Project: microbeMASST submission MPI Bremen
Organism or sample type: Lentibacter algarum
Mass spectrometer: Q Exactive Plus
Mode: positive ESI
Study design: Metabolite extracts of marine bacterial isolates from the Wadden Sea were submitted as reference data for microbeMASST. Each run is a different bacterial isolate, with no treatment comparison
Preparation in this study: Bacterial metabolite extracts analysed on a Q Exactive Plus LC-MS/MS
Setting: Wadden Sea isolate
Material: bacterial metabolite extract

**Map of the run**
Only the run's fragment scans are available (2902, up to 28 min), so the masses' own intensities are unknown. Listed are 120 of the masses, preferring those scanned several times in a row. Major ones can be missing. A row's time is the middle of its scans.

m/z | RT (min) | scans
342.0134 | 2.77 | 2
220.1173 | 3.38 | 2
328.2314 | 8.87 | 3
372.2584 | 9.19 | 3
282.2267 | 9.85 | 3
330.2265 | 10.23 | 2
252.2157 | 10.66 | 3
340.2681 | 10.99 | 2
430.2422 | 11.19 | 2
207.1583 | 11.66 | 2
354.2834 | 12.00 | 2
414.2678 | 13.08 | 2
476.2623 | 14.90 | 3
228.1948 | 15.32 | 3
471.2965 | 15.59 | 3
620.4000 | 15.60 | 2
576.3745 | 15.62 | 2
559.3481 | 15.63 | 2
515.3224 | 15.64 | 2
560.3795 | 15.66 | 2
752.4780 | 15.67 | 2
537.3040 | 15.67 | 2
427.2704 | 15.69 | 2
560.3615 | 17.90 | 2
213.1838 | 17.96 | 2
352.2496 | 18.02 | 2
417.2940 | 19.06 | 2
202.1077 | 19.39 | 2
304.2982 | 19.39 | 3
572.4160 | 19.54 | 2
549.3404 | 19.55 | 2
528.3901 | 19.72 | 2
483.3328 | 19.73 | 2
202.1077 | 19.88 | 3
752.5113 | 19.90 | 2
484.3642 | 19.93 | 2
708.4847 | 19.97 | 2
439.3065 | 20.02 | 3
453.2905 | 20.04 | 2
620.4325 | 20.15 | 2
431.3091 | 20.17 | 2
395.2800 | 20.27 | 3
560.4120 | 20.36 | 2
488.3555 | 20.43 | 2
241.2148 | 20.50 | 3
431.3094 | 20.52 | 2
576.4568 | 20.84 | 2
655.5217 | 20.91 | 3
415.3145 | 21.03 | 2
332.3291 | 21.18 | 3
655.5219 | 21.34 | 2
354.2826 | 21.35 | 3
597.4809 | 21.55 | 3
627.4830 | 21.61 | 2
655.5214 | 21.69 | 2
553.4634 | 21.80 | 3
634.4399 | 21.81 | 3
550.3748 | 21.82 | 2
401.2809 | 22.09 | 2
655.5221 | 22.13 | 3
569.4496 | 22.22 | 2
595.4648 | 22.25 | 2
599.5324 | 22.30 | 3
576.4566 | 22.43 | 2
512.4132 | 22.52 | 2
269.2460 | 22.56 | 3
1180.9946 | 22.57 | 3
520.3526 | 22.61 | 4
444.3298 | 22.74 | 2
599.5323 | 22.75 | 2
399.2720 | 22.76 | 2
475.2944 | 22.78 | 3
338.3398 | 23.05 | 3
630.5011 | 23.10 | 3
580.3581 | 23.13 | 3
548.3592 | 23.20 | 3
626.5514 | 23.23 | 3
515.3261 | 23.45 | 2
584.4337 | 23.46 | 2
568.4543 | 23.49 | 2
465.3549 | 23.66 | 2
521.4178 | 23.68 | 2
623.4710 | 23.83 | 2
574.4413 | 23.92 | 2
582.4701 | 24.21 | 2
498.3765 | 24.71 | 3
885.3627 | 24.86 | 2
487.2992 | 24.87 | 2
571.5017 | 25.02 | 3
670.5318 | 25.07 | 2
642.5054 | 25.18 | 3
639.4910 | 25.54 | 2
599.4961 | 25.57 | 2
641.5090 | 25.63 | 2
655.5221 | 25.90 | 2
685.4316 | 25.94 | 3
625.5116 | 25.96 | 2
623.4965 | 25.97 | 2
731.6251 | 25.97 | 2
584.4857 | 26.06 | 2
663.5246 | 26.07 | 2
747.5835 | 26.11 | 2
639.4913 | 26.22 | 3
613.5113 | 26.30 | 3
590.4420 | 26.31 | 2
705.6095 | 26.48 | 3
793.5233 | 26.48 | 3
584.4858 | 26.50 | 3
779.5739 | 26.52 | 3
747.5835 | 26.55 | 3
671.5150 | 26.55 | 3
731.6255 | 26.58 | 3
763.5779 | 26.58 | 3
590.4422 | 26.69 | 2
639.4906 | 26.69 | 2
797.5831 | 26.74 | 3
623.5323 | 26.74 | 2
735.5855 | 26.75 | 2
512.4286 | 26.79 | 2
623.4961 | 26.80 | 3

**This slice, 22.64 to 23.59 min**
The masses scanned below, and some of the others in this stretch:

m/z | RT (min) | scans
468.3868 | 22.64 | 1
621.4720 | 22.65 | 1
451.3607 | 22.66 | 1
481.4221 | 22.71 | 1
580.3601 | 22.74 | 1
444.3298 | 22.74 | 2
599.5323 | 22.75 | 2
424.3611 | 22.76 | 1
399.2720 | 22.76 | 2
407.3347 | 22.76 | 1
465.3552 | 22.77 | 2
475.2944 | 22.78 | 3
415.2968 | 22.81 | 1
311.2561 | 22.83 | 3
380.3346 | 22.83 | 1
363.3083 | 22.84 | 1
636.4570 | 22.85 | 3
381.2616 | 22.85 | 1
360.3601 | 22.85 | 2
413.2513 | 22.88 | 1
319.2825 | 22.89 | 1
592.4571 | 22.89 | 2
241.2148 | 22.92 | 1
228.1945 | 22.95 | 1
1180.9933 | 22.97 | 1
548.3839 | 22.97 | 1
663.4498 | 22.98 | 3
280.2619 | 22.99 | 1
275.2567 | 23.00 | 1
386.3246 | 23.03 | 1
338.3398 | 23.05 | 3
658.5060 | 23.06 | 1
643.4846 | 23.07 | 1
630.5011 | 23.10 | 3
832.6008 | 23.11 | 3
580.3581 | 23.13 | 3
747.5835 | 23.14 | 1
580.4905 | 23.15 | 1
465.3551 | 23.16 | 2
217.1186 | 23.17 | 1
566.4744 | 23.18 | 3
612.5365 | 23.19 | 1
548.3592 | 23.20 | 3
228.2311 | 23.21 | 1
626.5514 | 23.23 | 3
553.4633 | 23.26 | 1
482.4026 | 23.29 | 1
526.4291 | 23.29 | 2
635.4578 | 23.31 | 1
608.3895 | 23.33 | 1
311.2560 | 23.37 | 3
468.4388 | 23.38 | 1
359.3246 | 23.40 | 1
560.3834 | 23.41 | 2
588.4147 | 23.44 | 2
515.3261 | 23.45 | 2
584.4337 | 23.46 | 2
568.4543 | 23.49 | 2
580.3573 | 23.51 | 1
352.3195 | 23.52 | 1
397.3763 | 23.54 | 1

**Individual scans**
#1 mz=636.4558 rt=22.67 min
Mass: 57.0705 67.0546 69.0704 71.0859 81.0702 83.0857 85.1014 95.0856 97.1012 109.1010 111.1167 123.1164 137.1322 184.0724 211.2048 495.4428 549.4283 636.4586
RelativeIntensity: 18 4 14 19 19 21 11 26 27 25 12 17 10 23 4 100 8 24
Composition C33H67NO8P+; not identified further. Estimated probability 1.00. Likely class: Glycerophospholipids.
Annotated peaks:
  57.0705: C4H9+
  69.0704: C5H9+
  71.0859: C5H11+
  81.0702: C6H9+
  83.0857: C6H11+
  85.1014: C6H13+
  95.0856: C7H11+
  97.1012: C7H13+
  109.1010: C8H13+
  111.1167: C8H15+
  123.1164: C9H15+
  137.1322: C10H17+
  184.0724: C5H15NO4P+
  549.4283: C30H62O6P+ (loss of C3H5NO2)
  636.4586: C33H67NO8P+ (precursor)

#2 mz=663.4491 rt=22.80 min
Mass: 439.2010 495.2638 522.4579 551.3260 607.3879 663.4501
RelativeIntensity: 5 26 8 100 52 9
[M+H]+ of C42H63O4P; probably Tris(2,4-di-tert-butylphenyl)phosphate, CC(C)(C)c1ccc(OP(=O)(Oc2ccc(C(C)(C)C)cc2C(C)(C)C)Oc2ccc(C(C)(C)C)cc2C(C)(C)C)c(C(C)(C)C)c1 or a near isomer. Estimated probability 0.76. Likely class: Organic phosphoric acids and derivatives.
Candidates for C42H63O4P [M+H]+, with the chance of each:
  Tris(2,4-di-tert-butylphenyl)phosphate, CC(C)(C)c1ccc(OP(=O)(Oc2ccc(C(C)(C)C)cc2C(C)(C)C)Oc2ccc(C(C)(C)C)cc2C(C)(C)C)c(C(C)(C)C)c1, p=46%
  other, p=54%
Annotated peaks:
  439.2010: C26H32O4P+
  495.2638: C30H40O4P+
  551.3260: C34H48O4P+
  607.3879: C38H56O4P+ (loss of C4H8)
  663.4501: C42H64O4P+ (precursor)

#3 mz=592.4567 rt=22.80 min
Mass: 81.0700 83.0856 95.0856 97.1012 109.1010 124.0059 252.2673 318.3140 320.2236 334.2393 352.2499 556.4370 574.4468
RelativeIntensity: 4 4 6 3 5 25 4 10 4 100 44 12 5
Ion C32H66NO6S+, likely [M+H]+ of C32H65NO6S; structure open. Estimated probability 0.96. Likely class: Fatty Acyls.
Candidates for C32H65NO6S [M+H]+, with the chance of each:
  CC(C)CCCCCCCCCCCC(O)C(CS(=O)(=O)O)NC(=O)C(O)CCCCCCCCCCC(C)C, p=23%
  CCCCCCCCCCCCCCC(O)C(CS(=O)(=O)O)NC(=O)C(O)CCCCCCCCCCCCC, p=3%
  other, p=74%
Annotated peaks:
  81.0700: C6H9+
  95.0856: C7H11+
  109.1010: C8H13+
  124.0059: C2H6NO3S+
  252.2673: C17H34N+
  318.3140: C22H40N+
  320.2236: C16H34NO3S+
  334.2393: C17H36NO3S+
  352.2499: C17H38NO4S+
  556.4370: C32H62NO4S+ (loss of 2 H2O)
  574.4468: C32H64NO5S+ (loss of H2O)

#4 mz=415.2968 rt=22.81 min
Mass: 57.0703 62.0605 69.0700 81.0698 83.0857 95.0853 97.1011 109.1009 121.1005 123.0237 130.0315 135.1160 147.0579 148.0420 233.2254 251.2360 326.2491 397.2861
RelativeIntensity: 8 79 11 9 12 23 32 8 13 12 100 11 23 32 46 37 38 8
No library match. No confident formula. Fragments with one fitting formula: 135.1160 C10H15+, 121.1005 C9H13+, 109.1009 C8H13+, 97.1011 C7H13+, 95.0853 C7H11+, 83.0857 C6H11+, 81.0698 C6H9+, 69.0700 C5H9+, 62.0605 C2H8NO+, 57.0703 C4H9+.

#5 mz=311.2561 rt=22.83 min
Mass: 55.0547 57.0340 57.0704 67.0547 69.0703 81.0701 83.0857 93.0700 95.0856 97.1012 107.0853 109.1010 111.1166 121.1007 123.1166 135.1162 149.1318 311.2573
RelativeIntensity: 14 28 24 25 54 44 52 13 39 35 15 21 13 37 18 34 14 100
Tentatively the lipid MG 16:1 (C19H36O4, [M+H-H2O]+). Estimated probability 0.53.
Annotated peaks:
  55.0547: C4H7+
  57.0340: C3H5O+
  57.0704: C4H9+
  67.0547: C5H7+
  69.0703: C5H9+
  81.0701: C6H9+
  83.0857: C6H11+
  93.0700: C7H9+
  95.0856: C7H11+
  97.1012: C7H13+
  107.0853: C8H11+
  109.1010: C8H13+
  111.1166: C8H15+
  121.1007: C9H13+
  123.1166: C9H15+
  135.1162: C10H15+
  149.1318: C11H17+
  311.2573: C19H35O3+ (precursor)

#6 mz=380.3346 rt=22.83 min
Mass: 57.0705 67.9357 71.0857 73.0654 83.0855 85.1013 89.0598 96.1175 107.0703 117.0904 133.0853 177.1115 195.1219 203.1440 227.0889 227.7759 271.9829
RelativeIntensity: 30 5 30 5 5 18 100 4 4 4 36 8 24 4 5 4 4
[M+NH4]+ of C20H42O5; probably 3,6,9,12-Tetraoxatetracosan-1-ol, CCCCCCCCCCCCOCCOCCOCCOCCO or a near isomer. Estimated probability 0.80. Likely class: Organooxygen compounds.
Annotated peaks:
  57.0705: C4H9+
  71.0857: C5H11+
  73.0654: C4H9O+
  83.0855: C6H11+
  85.1013: C6H13+
  117.0904: C6H13O2+
  195.1219: C8H19O5+

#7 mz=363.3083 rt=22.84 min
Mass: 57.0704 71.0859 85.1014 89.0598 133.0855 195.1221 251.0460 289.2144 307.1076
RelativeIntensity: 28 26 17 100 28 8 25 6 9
Elutes with scan 6, and together they fit one molecule, C20H42O5, as [M+NH4]+ there and [M+H]+ here. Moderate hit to 3,6,9,12-Tetraoxatetracosan-1-ol, CCCCCCCCCCCCOCCOCCOCCOCCO; C20H42O5 as [M+H]+. The formula is firmer than the structure. Chain isomers are possible.
Annotated peaks:
  57.0704: C4H9+
  71.0859: C5H11+
  85.1014: C6H13+
  195.1221: C8H19O5+

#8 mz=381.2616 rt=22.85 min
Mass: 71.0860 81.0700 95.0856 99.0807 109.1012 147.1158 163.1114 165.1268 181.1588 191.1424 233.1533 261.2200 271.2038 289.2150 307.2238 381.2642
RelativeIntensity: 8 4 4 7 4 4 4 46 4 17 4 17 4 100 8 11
Composition C22H37O5+; not identified further. Estimated probability 0.99.
Annotated peaks:
  71.0860: C5H11+
  99.0807: C6H11O+
  165.1268: C11H17O+
  191.1424: C13H19O+
  261.2200: C18H29O+
  289.2150: C19H29O2+ (loss of C3H8O3)
  381.2642: C22H37O5+ (precursor)

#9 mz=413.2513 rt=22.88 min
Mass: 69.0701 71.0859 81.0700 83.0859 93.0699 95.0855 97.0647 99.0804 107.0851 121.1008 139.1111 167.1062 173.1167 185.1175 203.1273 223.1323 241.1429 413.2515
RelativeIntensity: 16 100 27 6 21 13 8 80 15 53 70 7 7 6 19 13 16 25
Best ion formula, uncertain: C22H37O7+. Estimated probability 0.82.
Annotated peaks:
  69.0701: C5H9+
  71.0859: C5H11+
  81.0700: C6H9+
  83.0859: C6H11+
  93.0699: C7H9+
  95.0855: C7H11+
  97.0647: C6H9O+
  99.0804: C6H11O+
  107.0851: C8H11+
  121.1008: C9H13+
  139.1111: C9H15O+
  167.1062: C10H15O2+
  173.1167: C9H17O3+
  185.1175: C10H17O3+
  203.1273: C10H19O4+
  223.1323: C13H19O3+
  241.1429: C13H21O4+
  413.2515: C22H37O7+ (precursor)

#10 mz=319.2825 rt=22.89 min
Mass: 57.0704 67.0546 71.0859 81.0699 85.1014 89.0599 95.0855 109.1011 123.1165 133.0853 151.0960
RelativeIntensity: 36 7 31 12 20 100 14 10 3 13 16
Triethylene Glycol Monododecyl Ether, C18H38O4, [M+H]+, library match (level 2). SMILES CCCCCCCCCCCCOCCOCCOCCO Chain isomers are possible.
Annotated peaks:
  57.0704: C4H9+
  71.0859: C5H11+
  85.1014: C6H13+
  151.0960: C6H15O4+

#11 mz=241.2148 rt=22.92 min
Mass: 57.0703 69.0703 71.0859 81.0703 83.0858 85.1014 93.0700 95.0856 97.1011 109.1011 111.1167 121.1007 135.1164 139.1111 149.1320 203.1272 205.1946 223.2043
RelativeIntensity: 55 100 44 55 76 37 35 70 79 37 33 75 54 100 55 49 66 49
Composition C15H29O2+; not identified further. Estimated probability 1.00.
Annotated peaks:
  57.0703: C4H9+
  69.0703: C5H9+
  71.0859: C5H11+
  81.0703: C6H9+
  83.0858: C6H11+
  85.1014: C6H13+
  93.0700: C7H9+
  95.0856: C7H11+
  97.1011: C7H13+
  109.1011: C8H13+
  111.1167: C8H15+
  121.1007: C9H13+
  139.1111: C9H15O+
  205.1946: C15H25+ (loss of 2 H2O)

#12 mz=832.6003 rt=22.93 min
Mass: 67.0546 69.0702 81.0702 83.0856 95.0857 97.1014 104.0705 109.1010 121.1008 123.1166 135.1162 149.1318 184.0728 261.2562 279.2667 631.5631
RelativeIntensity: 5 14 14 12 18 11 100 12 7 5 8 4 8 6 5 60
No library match. No confident formula. Fragments with one fitting formula: 135.1162 C10H15+, 123.1166 C9H15+, 121.1008 C9H13+, 109.1010 C8H13+, 104.0705 C4H10NO2+, 97.1014 C7H13+, 95.0857 C7H11+, 83.0856 C6H11+, 81.0702 C6H9+, 69.0702 C5H9+, 67.0546 C5H7+.

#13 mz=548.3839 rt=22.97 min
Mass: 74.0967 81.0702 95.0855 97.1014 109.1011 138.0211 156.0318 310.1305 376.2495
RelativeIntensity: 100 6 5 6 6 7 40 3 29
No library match. No confident formula. Fragments with one fitting formula: 109.1011 C8H13+, 97.1014 C7H13+, 95.0855 C7H11+, 81.0702 C6H9+, 74.0967 C4H12N+.

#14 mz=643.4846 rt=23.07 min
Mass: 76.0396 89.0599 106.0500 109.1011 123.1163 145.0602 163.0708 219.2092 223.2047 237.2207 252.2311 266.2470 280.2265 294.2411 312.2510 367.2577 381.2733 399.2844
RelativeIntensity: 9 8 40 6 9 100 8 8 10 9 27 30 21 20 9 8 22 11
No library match. Tentative formulas, best first: C35H67N2O8+ 0.16. Fragments with one fitting formula: 145.0602 C5H9N2O3+, 123.1163 C9H15+, 109.1011 C8H13+, 106.0500 C3H8NO3+, 89.0599 C4H9O2+, 76.0396 C2H6NO2+.

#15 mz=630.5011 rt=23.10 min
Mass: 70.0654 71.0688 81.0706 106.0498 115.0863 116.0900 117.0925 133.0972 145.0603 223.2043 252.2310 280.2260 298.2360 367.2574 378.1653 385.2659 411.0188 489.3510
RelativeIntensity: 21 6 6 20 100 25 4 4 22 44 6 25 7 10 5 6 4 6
Best ion formula, uncertain: C37H69NNaO5+. This ion alone may not settle the call. Much of the strong signal is not assigned to this ion.

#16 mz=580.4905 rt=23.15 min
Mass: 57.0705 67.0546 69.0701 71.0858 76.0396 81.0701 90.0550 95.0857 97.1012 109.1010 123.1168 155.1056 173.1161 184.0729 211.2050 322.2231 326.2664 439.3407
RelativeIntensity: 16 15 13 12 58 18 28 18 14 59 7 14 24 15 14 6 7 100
Tentatively 2-[9-[(Z)-hexadec-9-enoyl]oxyheptadecanoylamino]acetic acid, CCCCCCC=CCCCCCCCC(=O)OC(CCCCCCCC)CCCCCCCC(=O)NCC(=O)O or a related isomer (C35H65NO5, [M+H]+). Estimated probability 0.52. Likely class: Carboxylic acids and derivatives.
Candidates for C35H65NO5 [M+H]+, with the chance of each:
  2-[9-[(Z)-hexadec-9-enoyl]oxyheptadecanoylamino]acetic acid, CCCCCCC=CCCCCCCCC(=O)OC(CCCCCCCC)CCCCCCCC(=O)NCC(=O)O, p=11%
  2-[8-[(Z)-heptadec-9-enoyl]oxyhexadecanoylamino]acetic acid, CCCCCCCC=CCCCCCCCC(=O)OC(CCCCCCCC)CCCCCCC(=O)NCC(=O)O, p=7%
  other, p=82%
Annotated peaks:
  57.0705: C4H9+
  67.0546: C5H7+
  69.0701: C5H9+
  71.0858: C5H11+
  76.0396: C2H6NO2+
  81.0701: C6H9+
  90.0550: C3H8NO2+
  95.0857: C7H11+
  97.1012: C7H13+
  109.1010: C8H13+
  123.1168: C9H15+
  155.1056: C9H15O2+
  173.1161: C9H17O3+
  211.2050: C14H27O+
  439.3407: C26H47O5+

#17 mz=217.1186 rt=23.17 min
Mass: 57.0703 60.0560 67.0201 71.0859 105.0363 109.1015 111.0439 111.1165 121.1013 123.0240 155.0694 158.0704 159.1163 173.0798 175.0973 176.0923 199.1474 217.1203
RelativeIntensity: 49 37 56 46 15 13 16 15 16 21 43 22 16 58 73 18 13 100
Best ion formula, uncertain: C12H18NaO2+. This ion alone may not settle the call.

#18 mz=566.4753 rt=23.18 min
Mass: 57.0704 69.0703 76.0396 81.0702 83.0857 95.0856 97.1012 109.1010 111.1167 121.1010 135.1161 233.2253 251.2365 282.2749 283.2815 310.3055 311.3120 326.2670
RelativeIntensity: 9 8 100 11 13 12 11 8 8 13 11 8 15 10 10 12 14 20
Ion C34H64NO5+, likely [M+H]+ of C34H63NO5; structure open. Estimated probability 0.99. Likely class: Carboxylic acids and derivatives.
Candidates for C34H63NO5 [M+H]+, with the chance of each:
  CC(C)CCCCCCCC=CCCC(=O)OC(CCCCCCCCCCCC(C)C)CC(=O)NCC(=O)O, p=21%
  CCCCCC=CCCCCCCCC(=O)OC(CCCCCCCC)CCCCCCCC(=O)NCC(=O)O, p=7%
  2-[8-[(Z)-hexadec-9-enoyl]oxyhexadecanoylamino]acetic acid, CCCCCCC=CCCCCCCCC(=O)OC(CCCCCCCC)CCCCCCC(=O)NCC(=O)O, p=3%
  other, p=69%
Annotated peaks:
  57.0704: C4H9+
  69.0703: C5H9+
  76.0396: C2H6NO2+
  81.0702: C6H9+
  83.0857: C6H11+
  95.0856: C7H11+
  97.1012: C7H13+
  109.1010: C8H13+
  111.1167: C8H15+
  121.1010: C9H13+
  135.1161: C10H15+
  233.2253: C17H29+
  251.2365: C17H31O+

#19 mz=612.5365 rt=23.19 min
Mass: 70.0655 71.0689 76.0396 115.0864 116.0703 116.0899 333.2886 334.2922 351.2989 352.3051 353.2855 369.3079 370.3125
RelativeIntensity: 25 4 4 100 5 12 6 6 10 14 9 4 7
[M+H]+ of C36H70N2O5; probably (3-(tetradecanoyloxy)hexadecanoyl)lysine, CCCCCCCCCCCCCC(=O)OC(CCCCCCCCCCCCC)CC(=O)NC(CCCCN)C(=O)O or a near isomer. Estimated probability 0.71. Likely class: Carboxylic acids and derivatives. What was isolated is the M+1 isotope of that ion.

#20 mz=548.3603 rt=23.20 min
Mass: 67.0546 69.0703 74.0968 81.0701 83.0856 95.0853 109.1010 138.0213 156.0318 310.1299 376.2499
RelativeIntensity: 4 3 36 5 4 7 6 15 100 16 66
Best ion formula, uncertain: C24H54NO12+. This spectrum alone may not be enough to confirm it. Much of the strong signal is not assigned to this ion.

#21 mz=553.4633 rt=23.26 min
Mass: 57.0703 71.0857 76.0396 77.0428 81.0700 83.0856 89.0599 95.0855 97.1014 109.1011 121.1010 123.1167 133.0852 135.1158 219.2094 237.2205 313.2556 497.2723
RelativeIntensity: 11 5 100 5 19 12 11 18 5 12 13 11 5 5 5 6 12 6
Ion C33H62NO5+, likely [M+H]+ of C33H61NO5; structure open. Estimated probability 0.86. Likely class: Carboxylic acids and derivatives. What was isolated is the M+1 isotope of that ion.

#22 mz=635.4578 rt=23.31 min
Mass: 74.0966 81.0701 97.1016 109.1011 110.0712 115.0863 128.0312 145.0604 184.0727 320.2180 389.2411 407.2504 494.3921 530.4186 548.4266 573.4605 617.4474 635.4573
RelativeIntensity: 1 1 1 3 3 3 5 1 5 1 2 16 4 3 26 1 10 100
Best ion formula, uncertain: C34H64N2NaO7+. Estimated probability 0.59.
Annotated peaks:
  74.0966: C4H12N+
  81.0701: C6H9+
  97.1016: C7H13+
  109.1011: C8H13+
  115.0863: C5H11N2O+
  128.0312: C3H7NNaO3+
  145.0604: C5H9N2O3+
  320.2180: C17H31NNaO3+
  389.2411: C20H34N2NaO4+
  407.2504: C20H36N2NaO5+
  548.4266: C31H59NNaO5+ (loss of C3H5NO2)
  573.4605: C33H62N2NaO4+ (loss of CH2O3)
  617.4474: C34H62N2NaO6+ (loss of H2O)
  635.4573: C34H64N2NaO7+ (precursor)

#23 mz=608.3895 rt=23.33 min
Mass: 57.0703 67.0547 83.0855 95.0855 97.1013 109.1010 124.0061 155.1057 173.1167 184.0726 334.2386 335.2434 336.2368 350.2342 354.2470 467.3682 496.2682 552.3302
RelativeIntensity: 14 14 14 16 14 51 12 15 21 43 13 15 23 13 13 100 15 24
Composition C30H59NO9P+; not identified further. Estimated probability 0.93. Likely class: Glycerophospholipids.
Annotated peaks:
  57.0703: C4H9+
  67.0547: C5H7+
  83.0855: C6H11+
  95.0855: C7H11+
  97.1013: C7H13+
  109.1010: C8H13+
  155.1057: C9H15O2+
  173.1167: C9H17O3+
  184.0726: C5H15NO4P+
  334.2386: C20H32NO3+
  335.2434: C17H35O6+
  336.2368: C16H34NO6+
  496.2682: C22H43NO9P+
  552.3302: C26H51NO9P+ (loss of C4H8)

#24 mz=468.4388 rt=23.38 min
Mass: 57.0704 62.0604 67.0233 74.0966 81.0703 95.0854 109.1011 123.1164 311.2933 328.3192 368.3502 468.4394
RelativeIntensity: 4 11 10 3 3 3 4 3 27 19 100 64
Composition C29H58NO3+; not identified further.

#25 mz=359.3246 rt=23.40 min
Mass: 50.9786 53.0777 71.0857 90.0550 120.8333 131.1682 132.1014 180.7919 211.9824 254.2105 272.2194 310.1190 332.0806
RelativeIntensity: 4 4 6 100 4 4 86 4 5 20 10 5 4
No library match. Tentative formulas, best first: C20H43N2O3+ 0.45. Fragments with one fitting formula: 90.0550 C3H8NO2+, 71.0857 C5H11+.

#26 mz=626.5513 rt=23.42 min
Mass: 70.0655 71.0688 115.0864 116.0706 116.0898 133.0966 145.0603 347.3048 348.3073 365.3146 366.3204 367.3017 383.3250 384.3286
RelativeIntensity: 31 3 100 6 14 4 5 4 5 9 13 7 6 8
Tentatively 5-amino-2-(9-tridecanoyloxynonadecanoylamino)pentanoic acid, CCCCCCCCCCCCC(=O)OC(CCCCCCCCCC)CCCCCCCC(=O)NC(CCCN)C(=O)O or a related isomer (C37H72N2O5, [M+H]+). Estimated probability 0.52. Likely class: Carboxylic acids and derivatives. What was isolated is the M+1 isotope of that ion.

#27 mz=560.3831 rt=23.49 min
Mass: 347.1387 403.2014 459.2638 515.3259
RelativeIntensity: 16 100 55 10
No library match. Tentative formulas, best first: C33H55NO4P+ 0.26. Precursor loses C2H7N to 515.3259.

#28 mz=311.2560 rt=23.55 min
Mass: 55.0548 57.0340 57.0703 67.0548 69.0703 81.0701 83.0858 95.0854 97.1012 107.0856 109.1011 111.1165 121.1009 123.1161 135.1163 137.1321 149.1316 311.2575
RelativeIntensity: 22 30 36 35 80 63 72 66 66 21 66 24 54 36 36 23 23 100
Best ion formula, uncertain: C19H35O3+. This scan alone may not settle the call. Estimated probability 0.81.
Annotated peaks:
  55.0548: C4H7+
  57.0340: C3H5O+
  57.0703: C4H9+
  67.0548: C5H7+
  69.0703: C5H9+
  81.0701: C6H9+
  83.0858: C6H11+
  95.0854: C7H11+
  97.1012: C7H13+
  107.0856: C8H11+
  109.1011: C8H13+
  111.1165: C8H15+
  121.1009: C9H13+
  123.1161: C9H15+
  135.1163: C10H15+
  137.1321: C10H17+
  149.1316: C11H17+
  311.2575: C19H35O3+ (precursor)

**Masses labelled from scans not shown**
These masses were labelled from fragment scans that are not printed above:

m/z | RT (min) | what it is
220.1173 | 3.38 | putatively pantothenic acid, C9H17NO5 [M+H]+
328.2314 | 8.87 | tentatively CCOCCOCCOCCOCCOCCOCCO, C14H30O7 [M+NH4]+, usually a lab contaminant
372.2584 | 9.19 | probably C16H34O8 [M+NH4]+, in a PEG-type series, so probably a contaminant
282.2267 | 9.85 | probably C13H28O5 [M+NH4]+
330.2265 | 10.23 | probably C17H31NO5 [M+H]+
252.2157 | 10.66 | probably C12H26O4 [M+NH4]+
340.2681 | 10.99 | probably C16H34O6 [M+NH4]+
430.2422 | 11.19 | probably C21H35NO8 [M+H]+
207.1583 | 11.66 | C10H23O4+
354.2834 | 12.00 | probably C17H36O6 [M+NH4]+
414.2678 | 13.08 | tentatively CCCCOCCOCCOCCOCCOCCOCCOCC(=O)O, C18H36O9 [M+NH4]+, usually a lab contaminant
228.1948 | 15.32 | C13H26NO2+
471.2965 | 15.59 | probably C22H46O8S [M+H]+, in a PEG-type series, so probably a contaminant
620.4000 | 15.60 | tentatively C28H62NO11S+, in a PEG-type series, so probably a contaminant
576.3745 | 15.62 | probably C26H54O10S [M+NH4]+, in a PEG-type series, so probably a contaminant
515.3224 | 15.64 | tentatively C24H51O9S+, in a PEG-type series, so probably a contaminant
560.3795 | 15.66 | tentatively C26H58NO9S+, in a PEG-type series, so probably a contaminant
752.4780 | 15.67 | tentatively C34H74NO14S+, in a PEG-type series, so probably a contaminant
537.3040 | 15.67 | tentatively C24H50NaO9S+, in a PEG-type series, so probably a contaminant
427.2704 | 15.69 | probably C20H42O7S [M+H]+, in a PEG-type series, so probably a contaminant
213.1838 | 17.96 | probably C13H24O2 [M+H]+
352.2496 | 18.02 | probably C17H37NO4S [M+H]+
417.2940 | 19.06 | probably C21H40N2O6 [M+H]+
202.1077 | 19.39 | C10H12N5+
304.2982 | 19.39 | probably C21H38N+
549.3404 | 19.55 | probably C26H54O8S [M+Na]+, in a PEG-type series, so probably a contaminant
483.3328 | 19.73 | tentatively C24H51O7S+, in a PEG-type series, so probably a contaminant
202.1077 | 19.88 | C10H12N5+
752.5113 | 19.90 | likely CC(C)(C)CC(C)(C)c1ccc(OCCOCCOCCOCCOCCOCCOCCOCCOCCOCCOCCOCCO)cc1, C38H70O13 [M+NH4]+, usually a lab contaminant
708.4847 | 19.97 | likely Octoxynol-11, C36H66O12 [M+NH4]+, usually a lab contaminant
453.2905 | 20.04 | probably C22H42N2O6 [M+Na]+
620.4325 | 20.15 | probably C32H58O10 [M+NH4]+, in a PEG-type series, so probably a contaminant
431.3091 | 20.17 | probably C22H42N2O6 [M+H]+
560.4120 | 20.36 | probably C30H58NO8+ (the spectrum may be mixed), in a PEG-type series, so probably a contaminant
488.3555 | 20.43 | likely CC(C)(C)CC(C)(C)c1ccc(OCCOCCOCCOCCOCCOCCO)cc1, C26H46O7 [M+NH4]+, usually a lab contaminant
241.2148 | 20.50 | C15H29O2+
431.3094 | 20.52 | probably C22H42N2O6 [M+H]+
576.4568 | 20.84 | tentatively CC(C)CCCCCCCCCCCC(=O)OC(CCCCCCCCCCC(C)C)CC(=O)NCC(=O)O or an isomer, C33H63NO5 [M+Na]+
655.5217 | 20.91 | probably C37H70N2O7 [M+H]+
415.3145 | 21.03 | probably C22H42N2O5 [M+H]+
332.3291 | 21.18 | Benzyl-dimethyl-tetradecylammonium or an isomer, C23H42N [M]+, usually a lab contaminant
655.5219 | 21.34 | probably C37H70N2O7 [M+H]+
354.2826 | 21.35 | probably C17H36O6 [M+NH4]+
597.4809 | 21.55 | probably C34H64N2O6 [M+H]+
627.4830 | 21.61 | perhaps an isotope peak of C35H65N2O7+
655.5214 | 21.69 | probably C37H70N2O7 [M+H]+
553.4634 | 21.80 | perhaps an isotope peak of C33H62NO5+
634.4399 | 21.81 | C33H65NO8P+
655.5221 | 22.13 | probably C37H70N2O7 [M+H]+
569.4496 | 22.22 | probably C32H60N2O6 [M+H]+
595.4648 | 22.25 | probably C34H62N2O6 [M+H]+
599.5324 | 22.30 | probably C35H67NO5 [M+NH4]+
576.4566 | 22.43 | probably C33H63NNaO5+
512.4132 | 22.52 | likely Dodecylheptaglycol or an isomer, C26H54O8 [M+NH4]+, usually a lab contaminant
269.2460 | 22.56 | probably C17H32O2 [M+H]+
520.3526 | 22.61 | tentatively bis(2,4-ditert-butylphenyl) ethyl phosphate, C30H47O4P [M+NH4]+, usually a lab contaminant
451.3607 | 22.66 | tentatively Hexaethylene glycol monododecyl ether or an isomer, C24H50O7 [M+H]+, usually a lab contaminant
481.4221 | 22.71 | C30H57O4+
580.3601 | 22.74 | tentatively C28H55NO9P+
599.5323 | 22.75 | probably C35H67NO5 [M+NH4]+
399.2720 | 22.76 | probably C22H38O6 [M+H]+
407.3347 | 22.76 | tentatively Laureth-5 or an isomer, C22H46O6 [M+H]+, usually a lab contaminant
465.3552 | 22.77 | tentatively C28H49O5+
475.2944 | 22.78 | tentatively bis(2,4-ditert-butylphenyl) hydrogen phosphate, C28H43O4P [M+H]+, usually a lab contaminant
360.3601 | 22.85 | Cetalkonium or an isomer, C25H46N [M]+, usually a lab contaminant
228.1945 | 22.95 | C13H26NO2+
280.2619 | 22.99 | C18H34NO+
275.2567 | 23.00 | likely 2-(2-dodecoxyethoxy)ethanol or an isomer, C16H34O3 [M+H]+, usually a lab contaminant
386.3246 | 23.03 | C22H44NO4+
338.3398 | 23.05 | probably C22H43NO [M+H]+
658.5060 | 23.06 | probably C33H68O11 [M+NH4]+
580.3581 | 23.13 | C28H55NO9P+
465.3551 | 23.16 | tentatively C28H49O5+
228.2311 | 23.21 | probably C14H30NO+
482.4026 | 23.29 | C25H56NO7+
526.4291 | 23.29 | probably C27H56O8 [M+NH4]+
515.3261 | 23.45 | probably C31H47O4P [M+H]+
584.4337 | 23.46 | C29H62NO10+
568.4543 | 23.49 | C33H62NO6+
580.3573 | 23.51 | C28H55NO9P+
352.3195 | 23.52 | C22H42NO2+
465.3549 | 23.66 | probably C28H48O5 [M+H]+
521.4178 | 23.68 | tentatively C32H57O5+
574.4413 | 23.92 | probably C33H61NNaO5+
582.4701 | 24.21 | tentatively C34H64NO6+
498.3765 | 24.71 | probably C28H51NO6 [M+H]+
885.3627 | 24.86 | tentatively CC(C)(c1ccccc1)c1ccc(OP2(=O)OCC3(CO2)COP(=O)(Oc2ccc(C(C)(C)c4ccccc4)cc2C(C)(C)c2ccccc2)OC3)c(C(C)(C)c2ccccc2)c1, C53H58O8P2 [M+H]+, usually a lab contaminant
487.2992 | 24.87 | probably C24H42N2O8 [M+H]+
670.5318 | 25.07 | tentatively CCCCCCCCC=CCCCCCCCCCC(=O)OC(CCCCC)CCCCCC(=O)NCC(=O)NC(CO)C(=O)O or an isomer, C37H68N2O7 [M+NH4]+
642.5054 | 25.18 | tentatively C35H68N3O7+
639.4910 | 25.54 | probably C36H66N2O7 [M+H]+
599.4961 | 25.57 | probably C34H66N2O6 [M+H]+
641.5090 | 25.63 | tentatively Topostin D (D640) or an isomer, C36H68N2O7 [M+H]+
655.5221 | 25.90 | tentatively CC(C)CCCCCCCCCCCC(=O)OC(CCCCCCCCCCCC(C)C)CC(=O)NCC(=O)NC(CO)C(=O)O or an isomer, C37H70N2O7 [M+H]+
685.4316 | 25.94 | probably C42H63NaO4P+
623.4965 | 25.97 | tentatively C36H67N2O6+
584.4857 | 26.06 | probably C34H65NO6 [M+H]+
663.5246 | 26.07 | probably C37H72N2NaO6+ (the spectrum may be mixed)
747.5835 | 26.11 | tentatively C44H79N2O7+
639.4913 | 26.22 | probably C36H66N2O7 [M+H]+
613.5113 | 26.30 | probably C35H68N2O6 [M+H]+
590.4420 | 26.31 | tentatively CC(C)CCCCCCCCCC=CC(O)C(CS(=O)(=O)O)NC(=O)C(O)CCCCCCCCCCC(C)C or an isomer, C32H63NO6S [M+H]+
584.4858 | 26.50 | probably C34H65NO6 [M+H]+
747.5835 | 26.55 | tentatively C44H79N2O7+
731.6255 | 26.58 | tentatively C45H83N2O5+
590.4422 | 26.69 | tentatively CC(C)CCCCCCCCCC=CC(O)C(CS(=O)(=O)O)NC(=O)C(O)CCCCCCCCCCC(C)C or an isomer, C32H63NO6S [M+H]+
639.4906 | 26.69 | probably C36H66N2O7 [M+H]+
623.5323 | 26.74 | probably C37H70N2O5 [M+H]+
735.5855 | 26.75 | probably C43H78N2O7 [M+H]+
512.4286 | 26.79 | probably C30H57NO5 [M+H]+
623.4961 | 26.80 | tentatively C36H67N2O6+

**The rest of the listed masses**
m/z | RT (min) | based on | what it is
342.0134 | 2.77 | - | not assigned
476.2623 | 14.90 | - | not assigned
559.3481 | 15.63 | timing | probably [M+H]+ of the molecule that gives 576.3745 (C26H54O10S), in a PEG-type series, so probably a contaminant
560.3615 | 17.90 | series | probably an ethoxylated polymer, in a series with steps of C2H4O
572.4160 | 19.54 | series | probably an ethoxylated polymer, in a series with steps of C2H4O
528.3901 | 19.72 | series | probably an ethoxylated polymer, in a series with steps of C2H4O
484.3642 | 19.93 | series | probably an ethoxylated polymer, in a series with steps of C2H4O
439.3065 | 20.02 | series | probably an ethoxylated polymer, in a series with steps of C2H4O
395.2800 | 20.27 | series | probably an ethoxylated polymer, in a series with steps of C2H4O
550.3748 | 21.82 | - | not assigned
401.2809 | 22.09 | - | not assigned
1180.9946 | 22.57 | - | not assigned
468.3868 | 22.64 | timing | probably [M+NH4]+ of the molecule that gives 451.3607 (tentatively Hexaethylene glycol monododecyl ether or an isomer), usually a lab contaminant
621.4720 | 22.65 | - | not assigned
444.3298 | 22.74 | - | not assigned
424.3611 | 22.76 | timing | probably [M+NH4]+ of the molecule that gives 407.3347 (tentatively Laureth-5 or an isomer), usually a lab contaminant
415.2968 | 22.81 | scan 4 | not assigned
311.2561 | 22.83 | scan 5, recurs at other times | tentatively MG 16:1, C19H36O4 [M+H-H2O]+ (perhaps background, or a peak's tail)
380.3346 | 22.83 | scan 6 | likely 3,6,9,12-Tetraoxatetracosan-1-ol or an isomer, C20H42O5 [M+NH4]+, usually a lab contaminant
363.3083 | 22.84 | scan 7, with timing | probably [M+H]+ of the molecule that gives 380.3346 (likely 3,6,9,12-Tetraoxatetracosan-1-ol or an isomer), usually a lab contaminant
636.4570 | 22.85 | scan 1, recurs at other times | C33H67NO8P+ (perhaps background, or a peak's tail)
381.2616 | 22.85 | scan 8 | C22H37O5+
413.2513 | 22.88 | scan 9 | tentatively C22H37O7+
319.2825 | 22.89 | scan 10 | putatively Triethylene Glycol Monododecyl Ether or an isomer, C18H38O4 [M+H]+, usually a lab contaminant
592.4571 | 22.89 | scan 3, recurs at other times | probably C32H65NO6S [M+H]+ (perhaps background, or a peak's tail)
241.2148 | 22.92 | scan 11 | C15H29O2+
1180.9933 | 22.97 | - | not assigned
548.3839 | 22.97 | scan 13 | not assigned
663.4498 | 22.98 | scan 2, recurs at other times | likely Tris(2,4-di-tert-butylphenyl)phosphate or an isomer, C42H63O4P [M+H]+, usually a lab contaminant (perhaps background, or a peak's tail)
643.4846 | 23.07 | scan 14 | not assigned
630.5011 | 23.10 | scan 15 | tentatively C37H69NNaO5+ (the spectrum may be mixed)
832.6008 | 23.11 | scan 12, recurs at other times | not assigned (perhaps background, or a peak's tail)
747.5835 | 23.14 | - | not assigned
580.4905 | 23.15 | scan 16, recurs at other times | tentatively 2-[9-[(Z)-hexadec-9-enoyl]oxyheptadecanoylamino]acetic acid or an isomer, C35H65NO5 [M+H]+ (perhaps background, or a peak's tail)
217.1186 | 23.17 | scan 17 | tentatively C12H18NaO2+
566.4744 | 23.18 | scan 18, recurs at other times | probably C34H63NO5 [M+H]+ (perhaps background, or a peak's tail)
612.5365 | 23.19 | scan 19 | perhaps an isotope peak of C36H71N2O5+
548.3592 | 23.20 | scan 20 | tentatively C24H54NO12+ (the spectrum may be mixed)
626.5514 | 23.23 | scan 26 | perhaps an isotope peak of C37H73N2O5+
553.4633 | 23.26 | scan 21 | perhaps an isotope peak of C33H62NO5+
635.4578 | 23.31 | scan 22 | tentatively C34H64N2NaO7+
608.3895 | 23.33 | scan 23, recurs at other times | C30H59NO9P+ (perhaps background, or a peak's tail)
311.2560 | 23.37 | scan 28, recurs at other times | tentatively C19H35O3+ (perhaps background, or a peak's tail)
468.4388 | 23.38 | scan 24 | probably C29H58NO3+
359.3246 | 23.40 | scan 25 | not assigned
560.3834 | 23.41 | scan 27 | not assigned
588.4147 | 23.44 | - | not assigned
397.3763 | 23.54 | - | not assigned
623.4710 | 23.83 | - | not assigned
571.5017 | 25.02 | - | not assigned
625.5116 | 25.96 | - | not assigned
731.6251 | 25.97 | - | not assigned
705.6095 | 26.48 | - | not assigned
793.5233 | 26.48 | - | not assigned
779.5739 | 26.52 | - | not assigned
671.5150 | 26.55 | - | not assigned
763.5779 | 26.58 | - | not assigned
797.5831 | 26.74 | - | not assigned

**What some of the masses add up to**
- At 15.62 min, 2 masses probably come from one molecule, C26H54O10S, in a PEG-type series, so probably a contaminant: 576.3745 [M+NH4]+ and 559.3481 [M+H]+.
- At 22.66 min, 2 masses probably come from one molecule, tentatively Hexaethylene glycol monododecyl ether or an isomer (C24H50O7), usually a lab contaminant: 451.3607 [M+H]+ and 468.3868 [M+NH4]+.
- At 22.76 min, 2 masses probably come from one molecule, tentatively Laureth-5 or an isomer (C22H46O6), usually a lab contaminant: 407.3347 [M+H]+ and 424.3611 [M+NH4]+.
- At 22.83 min, 2 masses probably come from one molecule, likely 3,6,9,12-Tetraoxatetracosan-1-ol or an isomer (C20H42O5), usually a lab contaminant: 380.3346 [M+NH4]+ and 363.3083 [M+H]+.